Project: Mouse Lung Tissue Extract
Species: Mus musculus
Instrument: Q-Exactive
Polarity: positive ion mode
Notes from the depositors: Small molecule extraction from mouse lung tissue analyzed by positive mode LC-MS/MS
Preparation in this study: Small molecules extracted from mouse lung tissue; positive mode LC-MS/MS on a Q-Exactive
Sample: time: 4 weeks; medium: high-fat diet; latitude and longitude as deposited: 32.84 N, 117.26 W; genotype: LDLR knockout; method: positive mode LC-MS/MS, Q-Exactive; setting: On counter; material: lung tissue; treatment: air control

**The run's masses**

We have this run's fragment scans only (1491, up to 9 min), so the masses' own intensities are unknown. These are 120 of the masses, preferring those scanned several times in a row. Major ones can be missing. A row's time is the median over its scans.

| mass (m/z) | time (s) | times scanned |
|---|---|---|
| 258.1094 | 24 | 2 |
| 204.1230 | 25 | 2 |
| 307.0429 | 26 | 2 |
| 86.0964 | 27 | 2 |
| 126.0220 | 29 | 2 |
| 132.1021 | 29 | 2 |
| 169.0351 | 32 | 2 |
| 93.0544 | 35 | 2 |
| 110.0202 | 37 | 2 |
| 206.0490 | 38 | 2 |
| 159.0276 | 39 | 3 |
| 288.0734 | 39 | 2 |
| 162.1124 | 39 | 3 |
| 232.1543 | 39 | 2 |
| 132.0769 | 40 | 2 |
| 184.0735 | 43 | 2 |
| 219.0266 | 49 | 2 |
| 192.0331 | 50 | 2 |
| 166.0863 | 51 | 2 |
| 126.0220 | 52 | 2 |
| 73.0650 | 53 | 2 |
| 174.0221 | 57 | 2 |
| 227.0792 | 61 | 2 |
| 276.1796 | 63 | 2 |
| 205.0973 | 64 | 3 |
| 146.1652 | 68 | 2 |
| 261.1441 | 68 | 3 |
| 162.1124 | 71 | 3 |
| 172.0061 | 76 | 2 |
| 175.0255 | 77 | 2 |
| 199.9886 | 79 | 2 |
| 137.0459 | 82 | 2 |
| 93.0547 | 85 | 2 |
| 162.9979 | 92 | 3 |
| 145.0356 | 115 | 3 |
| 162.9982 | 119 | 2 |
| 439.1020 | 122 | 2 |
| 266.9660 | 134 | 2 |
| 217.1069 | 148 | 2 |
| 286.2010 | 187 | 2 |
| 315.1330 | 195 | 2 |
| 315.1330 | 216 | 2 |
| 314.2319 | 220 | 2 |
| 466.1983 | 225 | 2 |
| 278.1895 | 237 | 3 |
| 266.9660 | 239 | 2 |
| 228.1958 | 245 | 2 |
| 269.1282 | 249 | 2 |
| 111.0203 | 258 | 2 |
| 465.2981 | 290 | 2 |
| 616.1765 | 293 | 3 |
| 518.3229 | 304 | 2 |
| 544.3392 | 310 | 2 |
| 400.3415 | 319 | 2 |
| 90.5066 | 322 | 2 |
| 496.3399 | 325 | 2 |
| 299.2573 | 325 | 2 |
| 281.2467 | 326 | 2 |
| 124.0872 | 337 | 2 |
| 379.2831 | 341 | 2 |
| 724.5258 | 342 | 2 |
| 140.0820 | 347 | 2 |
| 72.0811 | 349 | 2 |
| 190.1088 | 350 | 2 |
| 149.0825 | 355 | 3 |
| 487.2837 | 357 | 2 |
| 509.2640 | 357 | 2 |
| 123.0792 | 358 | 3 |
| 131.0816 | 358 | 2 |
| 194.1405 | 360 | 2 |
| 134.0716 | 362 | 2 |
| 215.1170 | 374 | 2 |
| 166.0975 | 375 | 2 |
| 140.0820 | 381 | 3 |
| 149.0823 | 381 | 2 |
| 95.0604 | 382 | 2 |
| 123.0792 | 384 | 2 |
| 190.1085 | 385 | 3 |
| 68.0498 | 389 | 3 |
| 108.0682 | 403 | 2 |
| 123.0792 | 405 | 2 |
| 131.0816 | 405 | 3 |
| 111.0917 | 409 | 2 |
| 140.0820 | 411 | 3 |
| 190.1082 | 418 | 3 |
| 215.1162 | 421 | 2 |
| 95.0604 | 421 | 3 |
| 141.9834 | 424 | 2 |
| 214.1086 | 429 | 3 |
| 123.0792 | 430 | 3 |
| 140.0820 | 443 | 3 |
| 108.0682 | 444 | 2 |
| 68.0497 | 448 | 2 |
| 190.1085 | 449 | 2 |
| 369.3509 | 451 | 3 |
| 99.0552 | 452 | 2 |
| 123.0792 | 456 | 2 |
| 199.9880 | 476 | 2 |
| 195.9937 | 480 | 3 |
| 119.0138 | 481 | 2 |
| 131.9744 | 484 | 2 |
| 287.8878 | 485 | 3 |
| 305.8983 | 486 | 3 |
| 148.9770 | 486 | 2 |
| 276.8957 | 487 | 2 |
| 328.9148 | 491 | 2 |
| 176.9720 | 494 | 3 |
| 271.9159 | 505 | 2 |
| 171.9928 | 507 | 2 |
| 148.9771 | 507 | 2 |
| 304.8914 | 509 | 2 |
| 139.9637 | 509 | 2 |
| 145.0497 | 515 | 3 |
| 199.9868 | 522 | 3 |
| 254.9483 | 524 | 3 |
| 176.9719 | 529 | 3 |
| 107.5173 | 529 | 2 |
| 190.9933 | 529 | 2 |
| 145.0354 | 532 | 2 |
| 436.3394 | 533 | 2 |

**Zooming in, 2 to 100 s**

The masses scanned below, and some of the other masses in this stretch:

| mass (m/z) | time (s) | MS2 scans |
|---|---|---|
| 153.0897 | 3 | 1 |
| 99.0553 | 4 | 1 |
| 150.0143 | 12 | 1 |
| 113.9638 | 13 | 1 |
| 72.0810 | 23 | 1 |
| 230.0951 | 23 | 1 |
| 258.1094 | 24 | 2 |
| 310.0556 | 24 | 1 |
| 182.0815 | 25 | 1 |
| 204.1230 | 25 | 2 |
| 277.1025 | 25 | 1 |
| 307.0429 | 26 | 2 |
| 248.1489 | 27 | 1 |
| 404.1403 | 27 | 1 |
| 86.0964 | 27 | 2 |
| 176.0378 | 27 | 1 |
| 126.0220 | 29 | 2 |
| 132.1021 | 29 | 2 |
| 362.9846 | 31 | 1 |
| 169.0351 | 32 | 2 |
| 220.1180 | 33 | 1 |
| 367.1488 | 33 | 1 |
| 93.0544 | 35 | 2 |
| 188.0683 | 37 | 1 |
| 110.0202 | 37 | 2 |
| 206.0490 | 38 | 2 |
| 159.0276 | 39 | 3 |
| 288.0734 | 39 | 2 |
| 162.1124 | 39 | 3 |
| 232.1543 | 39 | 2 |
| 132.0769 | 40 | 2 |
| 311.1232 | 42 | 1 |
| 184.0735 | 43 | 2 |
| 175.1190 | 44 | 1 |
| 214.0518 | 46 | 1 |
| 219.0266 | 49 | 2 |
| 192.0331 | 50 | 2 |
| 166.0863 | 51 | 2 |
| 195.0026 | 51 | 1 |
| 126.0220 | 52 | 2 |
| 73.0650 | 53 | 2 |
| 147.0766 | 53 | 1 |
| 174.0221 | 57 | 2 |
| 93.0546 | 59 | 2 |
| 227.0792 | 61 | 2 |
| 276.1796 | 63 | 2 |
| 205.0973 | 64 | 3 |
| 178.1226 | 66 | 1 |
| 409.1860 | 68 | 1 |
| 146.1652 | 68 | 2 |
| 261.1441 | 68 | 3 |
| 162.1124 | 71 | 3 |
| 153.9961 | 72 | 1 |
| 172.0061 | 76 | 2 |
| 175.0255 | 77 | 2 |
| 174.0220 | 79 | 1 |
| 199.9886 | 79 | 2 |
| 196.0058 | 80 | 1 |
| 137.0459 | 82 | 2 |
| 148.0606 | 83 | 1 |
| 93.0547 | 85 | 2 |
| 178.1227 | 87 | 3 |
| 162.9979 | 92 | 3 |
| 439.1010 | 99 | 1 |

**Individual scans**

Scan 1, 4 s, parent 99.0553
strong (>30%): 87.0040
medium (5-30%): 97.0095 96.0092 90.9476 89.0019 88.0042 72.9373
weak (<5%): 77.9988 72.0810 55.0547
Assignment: Composition C4H7N2O+; not identified further. A better scan would help confirm this. Much of the strong signal is not assigned to this ion.

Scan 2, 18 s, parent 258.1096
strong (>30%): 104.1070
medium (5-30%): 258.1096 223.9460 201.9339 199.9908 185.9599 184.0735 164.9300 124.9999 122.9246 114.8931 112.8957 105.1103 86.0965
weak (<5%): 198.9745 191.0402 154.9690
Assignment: Composition C8H21NO6P+; not identified further.

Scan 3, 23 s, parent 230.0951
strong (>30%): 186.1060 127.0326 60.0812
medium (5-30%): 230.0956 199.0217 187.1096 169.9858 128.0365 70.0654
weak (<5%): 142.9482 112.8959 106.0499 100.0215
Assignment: Ergothioneine, C9H15N3O2S, [M+H]+, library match (level 2). SMILES C[N+](C)(C)C(Cc1c[nH]c(=S)[nH]1)C(=O)[O-]

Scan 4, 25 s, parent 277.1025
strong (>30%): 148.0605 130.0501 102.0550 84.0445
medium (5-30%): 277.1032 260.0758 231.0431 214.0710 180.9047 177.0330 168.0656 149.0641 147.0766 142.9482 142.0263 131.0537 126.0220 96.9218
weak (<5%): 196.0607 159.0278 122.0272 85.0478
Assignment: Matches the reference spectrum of .gamma.-Glutamyl-L-glutamic Acid. Formula C10H16N2O7, ion [M+H]+, structure NC(CCC(=O)NC(CCC(=O)O)C(=O)O)C(=O)O.

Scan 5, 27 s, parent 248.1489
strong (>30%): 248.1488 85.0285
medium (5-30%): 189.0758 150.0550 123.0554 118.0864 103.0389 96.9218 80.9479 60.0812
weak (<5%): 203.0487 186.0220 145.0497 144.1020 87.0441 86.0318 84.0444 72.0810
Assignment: Level 3: CAR 4:0;O | C11H21NO5 | [M+H]+.

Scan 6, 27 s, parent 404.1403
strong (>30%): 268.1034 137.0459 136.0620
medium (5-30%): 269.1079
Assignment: No annotation.

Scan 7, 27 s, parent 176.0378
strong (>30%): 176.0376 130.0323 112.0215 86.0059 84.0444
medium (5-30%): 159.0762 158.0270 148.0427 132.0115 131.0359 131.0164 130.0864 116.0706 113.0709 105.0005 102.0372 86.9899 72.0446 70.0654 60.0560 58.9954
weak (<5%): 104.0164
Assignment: Composition C6H10NO3S+; not identified further.

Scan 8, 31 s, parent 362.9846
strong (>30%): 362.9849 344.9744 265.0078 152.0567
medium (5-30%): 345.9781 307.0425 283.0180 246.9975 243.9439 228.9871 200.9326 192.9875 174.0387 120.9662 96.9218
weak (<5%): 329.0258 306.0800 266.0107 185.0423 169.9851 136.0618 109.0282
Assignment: Likely formula C6H14O12P2 ([M+Na]+, ion C6H14NaO12P2+). Likely class: Organooxygen compounds.
Possible structures for C6H14O12P2 [M+Na]+ (probability): 1,6-di-O-phosphono-fructose, O=C(COP(=O)(O)O)C(O)C(O)C(O)COP(=O)(O)O 0.43; O=P(O)(O)OCC1OC(O)(CO)C(OP(=O)(O)O)C1O 0.06; Fosfructose, O=P(O)(O)OCC1OC(O)(COP(=O)(O)O)C(O)C1O 0.06; O=CC(O)(COP(=O)(O)O)C(O)C(O)COP(=O)(O)O 0.06; O=C(COP(=O)(O)O)C(O)C(O)C(CO)OP(=O)(O)O 0.03; not listed 0.36

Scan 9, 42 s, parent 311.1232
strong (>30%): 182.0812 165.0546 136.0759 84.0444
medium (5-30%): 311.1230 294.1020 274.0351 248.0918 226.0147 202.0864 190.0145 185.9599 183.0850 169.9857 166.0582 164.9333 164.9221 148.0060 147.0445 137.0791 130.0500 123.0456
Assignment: Tentative: Glutamyltyrosine (C14H18N2O6, [M+H]+), NC(CCC(O)=NC(Cc1ccc(O)cc1)C(=O)O)C(=O)O, or a close isomer.

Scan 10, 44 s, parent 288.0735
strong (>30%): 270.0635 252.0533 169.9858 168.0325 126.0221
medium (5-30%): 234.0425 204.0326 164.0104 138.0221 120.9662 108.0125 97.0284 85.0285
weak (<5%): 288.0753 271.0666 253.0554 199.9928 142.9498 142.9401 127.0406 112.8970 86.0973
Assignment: Likely formula C8H17NO8S ([M+H]+, ion C8H18NO8S+).
Possible structures for C8H17NO8S [M+H]+ (probability): O=C(CNCCS(=O)(=O)O)C(O)C(O)C(O)CO 0.24; O=CC(NCCS(=O)(=O)O)C(O)C(O)C(O)CO (in silico) 0.12; not listed 0.64

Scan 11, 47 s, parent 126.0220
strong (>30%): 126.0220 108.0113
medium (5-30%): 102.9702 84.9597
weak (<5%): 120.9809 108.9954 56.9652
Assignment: Taurine, NCCS(=O)(=O)O; C2H7NO3S, [M+H]+. No standard was run. Likely class: Organic sulfonic acids and derivatives.
Possible structures for C2H7NO3S [M+H]+ (probability): Taurine, NCCS(=O)(=O)O 0.97; not listed 0.03

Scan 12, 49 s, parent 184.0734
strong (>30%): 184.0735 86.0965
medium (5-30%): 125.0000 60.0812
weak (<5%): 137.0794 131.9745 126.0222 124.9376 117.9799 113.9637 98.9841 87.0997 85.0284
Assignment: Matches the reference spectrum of Phosphocholine. Formula C5H14NO4P, ion [M+H]+, structure C[N+](C)(C)CCOP(=O)([O-])O.

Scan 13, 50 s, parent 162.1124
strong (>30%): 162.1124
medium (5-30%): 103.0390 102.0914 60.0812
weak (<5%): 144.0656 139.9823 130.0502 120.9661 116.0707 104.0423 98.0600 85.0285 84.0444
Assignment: Composition C7H16NO3+; not identified further.

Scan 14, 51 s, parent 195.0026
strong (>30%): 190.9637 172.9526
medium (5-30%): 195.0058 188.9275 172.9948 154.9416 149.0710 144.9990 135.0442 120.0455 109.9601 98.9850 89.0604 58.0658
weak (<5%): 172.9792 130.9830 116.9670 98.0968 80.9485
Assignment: Not annotated.

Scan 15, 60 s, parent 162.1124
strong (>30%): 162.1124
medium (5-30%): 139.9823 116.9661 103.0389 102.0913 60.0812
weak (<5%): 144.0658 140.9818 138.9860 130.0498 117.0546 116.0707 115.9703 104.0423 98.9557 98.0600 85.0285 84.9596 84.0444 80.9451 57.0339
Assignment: Composition C7H16NO3+; not identified further.

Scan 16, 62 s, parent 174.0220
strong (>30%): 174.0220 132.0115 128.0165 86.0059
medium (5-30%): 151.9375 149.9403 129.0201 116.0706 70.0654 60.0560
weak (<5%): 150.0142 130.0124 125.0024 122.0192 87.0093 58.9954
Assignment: Likely formula C6H7NO3S ([M+H]+, ion C6H8NO3S+).
Possible structures for C6H7NO3S [M+H]+ (probability): CC(=O)C1=NC(C(=O)O)CS1 (in silico) 0.17; 7-oxo-4-thia-1-azabicyclo[3.2.0]heptane-2-carboxylic acid, O=C(O)C1CSC2CC(=O)N21 0.11; 7-oxo-4-thia-1-azabicyclo[3.2.0]heptane-3-carboxylic acid, O=C(O)C1CN2C(=O)CC2S1 0.04; not listed 0.68

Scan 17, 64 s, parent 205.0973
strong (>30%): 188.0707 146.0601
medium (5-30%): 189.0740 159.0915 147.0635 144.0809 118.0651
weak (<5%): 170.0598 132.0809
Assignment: Neutral formula C11H12N2O2 ([M+H]+); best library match Tryptophan, SMILES NC(Cc1c[nH]c2ccccc12)C(=O)O. Could also be O=C(O)CNCc1c[nH]c2ccccc12.

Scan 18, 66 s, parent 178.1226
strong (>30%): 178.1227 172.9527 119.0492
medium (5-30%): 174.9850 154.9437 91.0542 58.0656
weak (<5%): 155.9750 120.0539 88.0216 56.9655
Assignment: Composition C11H16NO+; not identified further.
Possible structures for C11H16NO [M]+ (probability): (2-formylphenyl)methyl-trimethylazanium, C[N+](C)(C)Cc1ccccc1C=O 0.28; (3-formylphenyl)methyl-trimethylazanium, C[N+](C)(C)Cc1cccc(C=O)c1 0.22; trimethyl(phenacyl)azanium, C[N+](C)(C)CC(=O)c1ccccc1 0.10; not listed 0.40

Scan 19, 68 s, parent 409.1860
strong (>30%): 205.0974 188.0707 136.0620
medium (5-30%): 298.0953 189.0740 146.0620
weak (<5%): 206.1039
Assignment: Elutes with scan 17, and together they fit one molecule, C11H12N2O2, as [M+H]+ there and [2M+H]+ here. The ion is then C22H25N4O4+.

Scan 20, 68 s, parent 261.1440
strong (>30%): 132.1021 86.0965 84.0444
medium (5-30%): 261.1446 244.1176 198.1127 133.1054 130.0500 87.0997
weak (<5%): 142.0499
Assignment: [M+H]+, C11H20N2O5, C(N)(CCC(=O)NC(CC(C)C)C(=O)O)C(=O)O, gamma-Glutamylleucine [level 2] No standard was run, so an isomer is possible.

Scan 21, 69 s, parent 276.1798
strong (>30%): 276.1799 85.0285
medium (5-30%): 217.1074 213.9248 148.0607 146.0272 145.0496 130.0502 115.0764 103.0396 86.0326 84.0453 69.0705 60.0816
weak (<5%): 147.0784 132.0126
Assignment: Level 3: CAR 6:0;O | C13H25NO5 | [M+H]+.

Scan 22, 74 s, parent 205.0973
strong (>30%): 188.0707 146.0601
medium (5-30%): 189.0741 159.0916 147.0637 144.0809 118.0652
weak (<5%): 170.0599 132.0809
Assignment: Level 2: Tryptophan | C11H12N2O2 | [M+H]+ | NC(Cc1c[nH]c2ccccc12)C(=O)O Could also be O=C(O)CNCc1c[nH]c2ccccc12.

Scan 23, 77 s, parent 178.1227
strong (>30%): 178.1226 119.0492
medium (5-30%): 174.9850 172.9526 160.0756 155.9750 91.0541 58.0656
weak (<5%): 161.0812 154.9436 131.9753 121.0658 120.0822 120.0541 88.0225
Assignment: Composition C11H16NO+; not identified further. Likely class: Benzene and substituted derivatives.
Possible structures for C11H16NO [M]+ (probability): (2-formylphenyl)methyl-trimethylazanium, C[N+](C)(C)Cc1ccccc1C=O 0.28; (3-formylphenyl)methyl-trimethylazanium, C[N+](C)(C)Cc1cccc(C=O)c1 0.22; trimethyl(phenacyl)azanium, C[N+](C)(C)CC(=O)c1ccccc1 0.10; not listed 0.40

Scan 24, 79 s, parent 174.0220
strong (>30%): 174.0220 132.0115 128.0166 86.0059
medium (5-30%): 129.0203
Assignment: Likely formula C6H7NO3S ([M+H]+, ion C6H8NO3S+).
Possible structures for C6H7NO3S [M+H]+ (probability): CC(=O)C1=NC(C(=O)O)CS1 (in silico) 0.21; 7-oxo-4-thia-1-azabicyclo[3.2.0]heptane-2-carboxylic acid, O=C(O)C1CSC2CC(=O)N21 0.07; not listed 0.72

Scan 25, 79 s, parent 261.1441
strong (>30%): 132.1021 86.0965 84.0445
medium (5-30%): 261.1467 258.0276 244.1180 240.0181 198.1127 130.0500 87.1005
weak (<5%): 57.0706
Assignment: [M+H]+ of gamma-Glutamylleucine (C11H20N2O5); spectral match. C(C(C)C)C(NC(=O)CCC(N)C(=O)O)C(=O)O Stereochemistry is not determined.

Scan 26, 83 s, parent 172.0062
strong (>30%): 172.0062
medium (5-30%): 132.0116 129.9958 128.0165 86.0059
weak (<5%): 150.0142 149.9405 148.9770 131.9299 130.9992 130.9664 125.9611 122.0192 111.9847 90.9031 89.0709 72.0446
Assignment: Likely formula C6H5NO3S ([M+H]+, ion C6H6NO3S+).
Possible structures for C6H5NO3S [M+H]+ (probability): 2-acetyl-1,3-thiazole-5-carboxylic acid, CC(=O)c1ncc(C(=O)O)s1 0.30; not listed 0.70

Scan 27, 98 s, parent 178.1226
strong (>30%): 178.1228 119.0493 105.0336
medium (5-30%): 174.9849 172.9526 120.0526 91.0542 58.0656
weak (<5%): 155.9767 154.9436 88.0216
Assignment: Composition C11H16NO+; not identified further.

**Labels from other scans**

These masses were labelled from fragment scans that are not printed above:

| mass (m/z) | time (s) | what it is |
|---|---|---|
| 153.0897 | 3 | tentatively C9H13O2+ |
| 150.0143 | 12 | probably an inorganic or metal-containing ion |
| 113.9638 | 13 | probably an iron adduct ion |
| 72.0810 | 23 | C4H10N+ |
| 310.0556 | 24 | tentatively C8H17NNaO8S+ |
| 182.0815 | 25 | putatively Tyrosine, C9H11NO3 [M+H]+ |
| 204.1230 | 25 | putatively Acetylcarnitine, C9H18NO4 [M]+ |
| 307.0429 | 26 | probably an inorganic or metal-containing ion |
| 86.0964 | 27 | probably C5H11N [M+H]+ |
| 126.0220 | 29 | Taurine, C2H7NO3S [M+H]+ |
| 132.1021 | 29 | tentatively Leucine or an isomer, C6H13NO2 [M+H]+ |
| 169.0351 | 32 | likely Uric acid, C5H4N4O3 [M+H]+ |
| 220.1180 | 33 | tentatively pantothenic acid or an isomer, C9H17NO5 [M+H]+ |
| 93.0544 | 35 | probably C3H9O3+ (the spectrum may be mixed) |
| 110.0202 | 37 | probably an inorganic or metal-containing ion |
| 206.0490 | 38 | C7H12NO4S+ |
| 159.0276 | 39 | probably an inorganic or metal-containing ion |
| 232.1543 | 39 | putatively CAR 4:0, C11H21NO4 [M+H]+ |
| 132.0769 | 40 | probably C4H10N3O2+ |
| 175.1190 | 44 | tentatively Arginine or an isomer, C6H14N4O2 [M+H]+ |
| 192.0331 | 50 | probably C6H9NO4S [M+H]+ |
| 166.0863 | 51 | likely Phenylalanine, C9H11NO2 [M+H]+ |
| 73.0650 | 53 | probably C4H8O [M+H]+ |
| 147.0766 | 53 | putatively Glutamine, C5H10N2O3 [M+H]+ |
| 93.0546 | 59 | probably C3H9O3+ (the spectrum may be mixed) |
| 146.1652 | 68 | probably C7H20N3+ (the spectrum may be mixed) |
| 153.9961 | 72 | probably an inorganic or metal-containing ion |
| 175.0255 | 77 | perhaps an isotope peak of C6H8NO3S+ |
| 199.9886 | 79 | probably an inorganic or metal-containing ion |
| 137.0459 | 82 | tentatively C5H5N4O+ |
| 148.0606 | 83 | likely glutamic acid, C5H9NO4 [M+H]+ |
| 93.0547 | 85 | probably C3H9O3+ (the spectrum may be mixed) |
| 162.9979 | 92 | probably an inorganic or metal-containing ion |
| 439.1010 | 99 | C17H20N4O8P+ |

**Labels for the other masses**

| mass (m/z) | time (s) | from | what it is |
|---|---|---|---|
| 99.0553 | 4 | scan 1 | probably C4H7N2O+ (the spectrum may be mixed) |
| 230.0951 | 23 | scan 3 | putatively Ergothioneine, C9H15N3O2S [M+H]+ |
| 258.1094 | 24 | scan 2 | C8H21NO6P+ |
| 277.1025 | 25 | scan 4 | putatively .gamma.-Glutamyl-L-glutamic Acid, C10H16N2O7 [M+H]+ |
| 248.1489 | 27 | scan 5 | CAR 4:0;O, C11H21NO5 [M+H]+ |
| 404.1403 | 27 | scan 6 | unassigned |
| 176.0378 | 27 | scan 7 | C6H10NO3S+ |
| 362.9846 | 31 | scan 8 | probably C6H14O12P2 [M+Na]+ |
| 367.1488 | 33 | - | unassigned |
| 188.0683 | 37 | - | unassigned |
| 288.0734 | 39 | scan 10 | probably C8H17NO8S [M+H]+ |
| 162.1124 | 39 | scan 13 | C7H16NO3+ |
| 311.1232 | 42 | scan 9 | tentatively Glutamyltyrosine or an isomer, C14H18N2O6 [M+H]+ |
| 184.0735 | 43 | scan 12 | putatively Phosphocholine, C5H14NO4P [M+H]+ |
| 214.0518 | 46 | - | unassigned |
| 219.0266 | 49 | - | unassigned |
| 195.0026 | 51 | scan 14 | unassigned |
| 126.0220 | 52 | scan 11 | Taurine, C2H7NO3S [M+H]+ |
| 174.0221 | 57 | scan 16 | probably C6H7NO3S [M+H]+ |
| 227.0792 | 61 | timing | probably [M+Na]+ of the molecule that gives 205.0973 (putatively Tryptophan or an isomer) |
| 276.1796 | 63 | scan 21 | CAR 6:0;O, C13H25NO5 [M+H]+ |
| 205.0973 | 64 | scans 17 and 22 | putatively Tryptophan or an isomer, C11H12N2O2 [M+H]+ |
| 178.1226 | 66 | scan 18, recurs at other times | C11H16NO+ (perhaps background, or a peak's tail) |
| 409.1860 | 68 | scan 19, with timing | probably [2M+H]+ of the molecule that gives 205.0973 (putatively Tryptophan or an isomer) |
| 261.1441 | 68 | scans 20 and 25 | putatively gamma-Glutamylleucine or an isomer, C11H20N2O5 [M+H]+ |
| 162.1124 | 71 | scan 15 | C7H16NO3+ |
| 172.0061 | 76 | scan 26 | probably C6H5NO3S [M+H]+ |
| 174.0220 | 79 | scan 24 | probably C6H7NO3S [M+H]+ |
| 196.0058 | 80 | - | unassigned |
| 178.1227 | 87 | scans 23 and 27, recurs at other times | C11H16NO+ (perhaps background, or a peak's tail) |

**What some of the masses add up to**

- At 64 s, 3 masses probably come from one molecule, putatively Tryptophan or an isomer (C11H12N2O2): 205.0973 [M+H]+, 227.0792 [M+Na]+ and 409.1860 [2M+H]+.